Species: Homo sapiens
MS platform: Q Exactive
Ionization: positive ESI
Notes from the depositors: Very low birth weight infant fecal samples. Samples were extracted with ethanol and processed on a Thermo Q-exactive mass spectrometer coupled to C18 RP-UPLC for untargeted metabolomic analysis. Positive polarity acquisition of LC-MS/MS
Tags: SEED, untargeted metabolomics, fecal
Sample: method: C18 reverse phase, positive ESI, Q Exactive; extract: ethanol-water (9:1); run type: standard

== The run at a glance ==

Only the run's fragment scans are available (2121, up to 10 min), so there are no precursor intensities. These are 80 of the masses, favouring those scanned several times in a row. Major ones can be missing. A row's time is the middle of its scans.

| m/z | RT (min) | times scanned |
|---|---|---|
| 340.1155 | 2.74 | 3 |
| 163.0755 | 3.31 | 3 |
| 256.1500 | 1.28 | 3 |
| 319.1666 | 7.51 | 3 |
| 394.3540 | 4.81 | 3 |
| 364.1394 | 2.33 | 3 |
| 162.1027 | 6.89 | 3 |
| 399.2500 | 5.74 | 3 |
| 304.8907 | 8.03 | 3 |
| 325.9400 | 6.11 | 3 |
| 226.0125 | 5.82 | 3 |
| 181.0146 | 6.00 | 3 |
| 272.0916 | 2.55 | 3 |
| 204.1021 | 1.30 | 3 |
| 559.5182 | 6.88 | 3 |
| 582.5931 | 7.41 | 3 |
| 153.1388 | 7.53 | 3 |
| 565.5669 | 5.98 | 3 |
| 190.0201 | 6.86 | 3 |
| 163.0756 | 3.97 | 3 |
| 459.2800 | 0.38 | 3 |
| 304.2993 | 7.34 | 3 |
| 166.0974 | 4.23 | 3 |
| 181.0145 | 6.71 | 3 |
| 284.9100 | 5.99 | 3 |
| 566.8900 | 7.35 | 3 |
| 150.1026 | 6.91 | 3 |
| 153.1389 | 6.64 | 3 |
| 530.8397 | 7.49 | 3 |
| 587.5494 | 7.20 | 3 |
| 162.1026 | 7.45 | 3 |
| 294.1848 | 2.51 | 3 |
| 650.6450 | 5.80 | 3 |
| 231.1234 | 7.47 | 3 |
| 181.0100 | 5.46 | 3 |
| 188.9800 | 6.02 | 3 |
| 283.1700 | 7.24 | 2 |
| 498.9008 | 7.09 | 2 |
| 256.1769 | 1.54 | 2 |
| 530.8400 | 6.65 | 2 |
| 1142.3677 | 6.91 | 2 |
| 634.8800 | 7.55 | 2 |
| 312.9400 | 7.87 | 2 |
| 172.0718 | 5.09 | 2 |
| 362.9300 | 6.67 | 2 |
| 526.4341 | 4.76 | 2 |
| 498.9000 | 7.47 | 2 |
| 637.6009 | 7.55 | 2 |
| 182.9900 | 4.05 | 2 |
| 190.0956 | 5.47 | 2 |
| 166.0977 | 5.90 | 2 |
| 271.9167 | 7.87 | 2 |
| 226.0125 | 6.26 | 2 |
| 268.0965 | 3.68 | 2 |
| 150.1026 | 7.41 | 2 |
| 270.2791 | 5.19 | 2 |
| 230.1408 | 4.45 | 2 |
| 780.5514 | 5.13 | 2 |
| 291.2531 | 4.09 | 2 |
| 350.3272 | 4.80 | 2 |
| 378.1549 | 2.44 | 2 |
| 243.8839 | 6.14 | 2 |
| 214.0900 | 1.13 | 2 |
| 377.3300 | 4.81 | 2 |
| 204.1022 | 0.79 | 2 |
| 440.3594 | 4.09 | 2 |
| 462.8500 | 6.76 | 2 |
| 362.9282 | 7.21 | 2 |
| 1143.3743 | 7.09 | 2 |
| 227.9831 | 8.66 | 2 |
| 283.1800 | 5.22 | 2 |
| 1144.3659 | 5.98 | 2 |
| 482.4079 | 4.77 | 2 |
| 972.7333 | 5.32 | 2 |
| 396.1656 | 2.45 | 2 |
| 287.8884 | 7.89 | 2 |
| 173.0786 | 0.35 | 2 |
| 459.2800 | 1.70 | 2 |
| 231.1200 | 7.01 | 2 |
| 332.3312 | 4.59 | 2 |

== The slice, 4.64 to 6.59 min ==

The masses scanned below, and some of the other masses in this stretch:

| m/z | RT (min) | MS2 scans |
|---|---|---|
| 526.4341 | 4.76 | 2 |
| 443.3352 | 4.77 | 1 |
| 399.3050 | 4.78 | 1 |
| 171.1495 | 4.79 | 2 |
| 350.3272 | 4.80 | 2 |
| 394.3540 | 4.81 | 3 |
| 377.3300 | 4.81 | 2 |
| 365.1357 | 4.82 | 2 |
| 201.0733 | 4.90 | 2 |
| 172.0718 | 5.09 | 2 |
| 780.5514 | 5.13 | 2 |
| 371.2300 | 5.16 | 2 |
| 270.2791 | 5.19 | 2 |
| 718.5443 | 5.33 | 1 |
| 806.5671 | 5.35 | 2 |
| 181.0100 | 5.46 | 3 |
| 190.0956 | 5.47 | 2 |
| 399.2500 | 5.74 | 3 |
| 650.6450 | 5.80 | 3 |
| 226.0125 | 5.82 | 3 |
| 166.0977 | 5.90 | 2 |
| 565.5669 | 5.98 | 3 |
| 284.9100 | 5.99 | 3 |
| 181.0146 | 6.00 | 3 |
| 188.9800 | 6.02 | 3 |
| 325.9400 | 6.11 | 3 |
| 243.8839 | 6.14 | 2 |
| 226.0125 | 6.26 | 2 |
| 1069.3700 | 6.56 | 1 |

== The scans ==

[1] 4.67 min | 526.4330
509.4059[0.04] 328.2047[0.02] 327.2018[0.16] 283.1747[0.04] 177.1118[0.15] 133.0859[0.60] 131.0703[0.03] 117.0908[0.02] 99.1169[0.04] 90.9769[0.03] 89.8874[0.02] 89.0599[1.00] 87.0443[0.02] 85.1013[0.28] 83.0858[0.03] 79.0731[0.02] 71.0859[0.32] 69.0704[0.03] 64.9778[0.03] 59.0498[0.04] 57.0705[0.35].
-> [M+NH4]+ of C27H56O8; a weak lead is CCCCCCCCCCCCCOCCOCCOCCOCCOCCOCCOCCO or something close to it. Class: Organooxygen compounds.
Peaks: 509.4059 C27H57O8+ (NH3 lost); 327.2018 C14H31O8+; 283.1747 C12H27O7+; 99.1169 C7H15+; 85.1013 C6H13+; 71.0859 C5H11+; 57.0705 C4H9+

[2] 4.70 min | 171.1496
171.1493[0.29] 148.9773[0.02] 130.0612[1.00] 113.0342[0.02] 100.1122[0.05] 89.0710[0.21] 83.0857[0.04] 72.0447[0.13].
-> Likely formula C9H18N2O ([M+H]+, ion C9H19N2O+). Much of the strong signal is not assigned to this ion.

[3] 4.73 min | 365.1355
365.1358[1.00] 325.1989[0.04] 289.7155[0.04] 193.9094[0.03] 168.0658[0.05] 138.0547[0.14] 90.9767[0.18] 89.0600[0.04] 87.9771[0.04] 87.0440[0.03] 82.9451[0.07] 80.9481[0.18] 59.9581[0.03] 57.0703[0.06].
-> Best ion formula, uncertain: C20H22NaO5+. This ion alone may not settle the call.

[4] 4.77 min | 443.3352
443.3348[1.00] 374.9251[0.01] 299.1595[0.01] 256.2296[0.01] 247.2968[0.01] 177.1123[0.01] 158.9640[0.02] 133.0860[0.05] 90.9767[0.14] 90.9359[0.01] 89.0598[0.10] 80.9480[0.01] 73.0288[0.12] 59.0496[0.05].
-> Likely formula C23H48O6 ([M+Na]+, ion C23H48NaO6+). Class: Organooxygen compounds. This ion alone may not settle the call.
Peaks: 443.3348 C23H48NaO6+ (precursor); 73.0288 C3H5O2+; 59.0496 C3H7O+

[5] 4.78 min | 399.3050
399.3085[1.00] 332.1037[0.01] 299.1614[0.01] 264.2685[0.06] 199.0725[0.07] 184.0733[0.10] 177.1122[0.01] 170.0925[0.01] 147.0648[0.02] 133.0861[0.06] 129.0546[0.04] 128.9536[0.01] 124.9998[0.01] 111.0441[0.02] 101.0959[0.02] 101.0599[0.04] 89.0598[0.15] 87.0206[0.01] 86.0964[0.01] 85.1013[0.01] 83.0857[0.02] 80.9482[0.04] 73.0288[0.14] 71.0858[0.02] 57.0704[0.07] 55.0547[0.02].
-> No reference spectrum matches. Formula: undetermined. By mass alone: 89.0598 C4H9O2+, 86.0964 C5H12N+, 85.1013 C6H13+, 83.0857 C6H11+, 73.0288 C3H5O2+, 71.0858 C5H11+, 57.0704 C4H9+, 55.0547 C4H7+. Commonly read as 89.0598 (polyethylene glycol unit), though other structures fit.

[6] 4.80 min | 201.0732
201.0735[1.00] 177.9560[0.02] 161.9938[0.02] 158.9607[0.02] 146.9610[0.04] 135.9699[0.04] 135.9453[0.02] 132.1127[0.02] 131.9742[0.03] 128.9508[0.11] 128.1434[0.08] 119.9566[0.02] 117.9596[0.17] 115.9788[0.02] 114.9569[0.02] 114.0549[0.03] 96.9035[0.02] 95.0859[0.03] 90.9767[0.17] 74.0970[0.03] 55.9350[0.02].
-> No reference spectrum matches. Formula: undetermined.

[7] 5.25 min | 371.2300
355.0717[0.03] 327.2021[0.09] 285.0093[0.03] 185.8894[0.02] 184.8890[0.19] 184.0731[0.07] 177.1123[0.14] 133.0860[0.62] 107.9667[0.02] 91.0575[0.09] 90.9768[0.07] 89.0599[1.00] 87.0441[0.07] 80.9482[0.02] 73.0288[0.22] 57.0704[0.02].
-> [M+H]+ of C16H34O9; best candidate, uncertain: Octaethylene glycol, OCCOCCOCCOCCOCCOCCOCCOCCO.
Chance of each structure for C16H34O9 [M+H]+: Octaethylene glycol, OCCOCCOCCOCCOCCOCCOCCOCCO: 64%; not listed: 36%
Peaks: 327.2021 C14H31O8+ (C2H4O lost); 177.1123 C8H17O4+; 133.0860 C6H13O3+; 89.0599 C4H9O2+; 87.0441 C4H7O2+; 73.0288 C3H5O2+

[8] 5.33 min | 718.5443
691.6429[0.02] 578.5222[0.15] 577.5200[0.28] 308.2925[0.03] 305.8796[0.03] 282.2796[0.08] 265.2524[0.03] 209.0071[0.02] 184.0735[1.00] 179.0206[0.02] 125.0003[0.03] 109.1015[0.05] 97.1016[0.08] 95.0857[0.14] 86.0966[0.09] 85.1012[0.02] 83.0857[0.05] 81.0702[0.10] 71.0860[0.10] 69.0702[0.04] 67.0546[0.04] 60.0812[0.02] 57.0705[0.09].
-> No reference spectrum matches. Formula: undetermined. By mass alone: 97.1016 C7H13+, 95.0857 C7H11+, 86.0966 C5H12N+, 81.0702 C6H9+, 71.0860 C5H11+, 57.0705 C4H9+.

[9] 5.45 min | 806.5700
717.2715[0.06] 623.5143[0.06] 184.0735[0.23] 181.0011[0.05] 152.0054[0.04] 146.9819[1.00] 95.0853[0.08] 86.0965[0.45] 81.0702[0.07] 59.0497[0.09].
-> Best ion formula, uncertain: C44H82NNaO8P+. Class: Glycerophospholipids.
Peaks: 146.9819 C2H5NaO4P+; 95.0853 C7H11+; 86.0965 C5H12N+; 81.0702 C6H9+; 59.0497 C3H7O+

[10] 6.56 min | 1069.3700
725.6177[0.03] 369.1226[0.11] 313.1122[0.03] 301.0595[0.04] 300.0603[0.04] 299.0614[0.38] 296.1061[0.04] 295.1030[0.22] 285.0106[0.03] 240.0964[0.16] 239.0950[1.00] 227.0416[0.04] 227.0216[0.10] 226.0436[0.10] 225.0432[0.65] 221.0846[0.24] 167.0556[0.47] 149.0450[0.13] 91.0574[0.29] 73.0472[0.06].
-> Likely siloxane background ion.

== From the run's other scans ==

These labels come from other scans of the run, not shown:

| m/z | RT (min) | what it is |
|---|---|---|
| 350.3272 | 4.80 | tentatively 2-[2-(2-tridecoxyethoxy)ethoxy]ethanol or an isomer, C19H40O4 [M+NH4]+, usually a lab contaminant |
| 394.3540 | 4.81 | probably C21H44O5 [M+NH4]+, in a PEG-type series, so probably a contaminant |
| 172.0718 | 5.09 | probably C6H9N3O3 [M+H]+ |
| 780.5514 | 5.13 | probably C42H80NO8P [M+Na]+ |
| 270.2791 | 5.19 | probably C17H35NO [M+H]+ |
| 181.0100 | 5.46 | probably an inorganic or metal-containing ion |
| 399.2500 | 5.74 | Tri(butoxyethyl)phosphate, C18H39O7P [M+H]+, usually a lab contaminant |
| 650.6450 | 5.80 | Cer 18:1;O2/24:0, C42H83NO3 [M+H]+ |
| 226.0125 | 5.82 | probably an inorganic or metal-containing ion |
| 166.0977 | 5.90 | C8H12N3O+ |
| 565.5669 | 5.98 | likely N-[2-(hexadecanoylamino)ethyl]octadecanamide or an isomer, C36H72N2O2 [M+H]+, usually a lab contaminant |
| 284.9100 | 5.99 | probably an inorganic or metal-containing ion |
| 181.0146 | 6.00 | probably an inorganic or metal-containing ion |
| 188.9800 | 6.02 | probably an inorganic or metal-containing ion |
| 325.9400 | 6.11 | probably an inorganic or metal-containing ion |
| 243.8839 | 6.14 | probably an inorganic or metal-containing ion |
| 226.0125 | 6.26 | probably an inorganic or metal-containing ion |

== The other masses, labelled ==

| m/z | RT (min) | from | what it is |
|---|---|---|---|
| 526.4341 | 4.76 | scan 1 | tentatively CCCCCCCCCCCCCOCCOCCOCCOCCOCCOCCOCCO or an isomer, C27H56O8 [M+NH4]+, usually a lab contaminant |
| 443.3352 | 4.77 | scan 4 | probably C23H48O6 [M+Na]+ |
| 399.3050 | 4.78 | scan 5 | unknown |
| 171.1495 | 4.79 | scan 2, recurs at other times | probably C9H18N2O [M+H]+ (the spectrum may be mixed) (perhaps background, or a peak's tail) |
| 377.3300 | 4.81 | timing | probably [M+H]+ of the molecule that gives 394.3540 (C21H44O5), in a PEG-type series, so probably a contaminant |
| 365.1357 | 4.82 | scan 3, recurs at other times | tentatively C20H22NaO5+ (perhaps background, or a peak's tail) |
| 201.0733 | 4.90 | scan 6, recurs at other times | unknown (perhaps background, or a peak's tail) |
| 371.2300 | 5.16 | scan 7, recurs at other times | tentatively Octaethylene glycol, C16H34O9 [M+H]+, usually a lab contaminant (perhaps background, or a peak's tail) |
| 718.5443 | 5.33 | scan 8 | unknown |
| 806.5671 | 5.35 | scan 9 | tentatively C44H82NNaO8P+ |
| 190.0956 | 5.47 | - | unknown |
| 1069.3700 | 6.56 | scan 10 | probably a siloxane background ion |

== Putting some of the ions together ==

- At 4.81 min, 2 masses probably come from one molecule, C21H44O5, in a PEG-type series, so probably a contaminant: 394.3540 [M+NH4]+ and 377.3300 [M+H]+.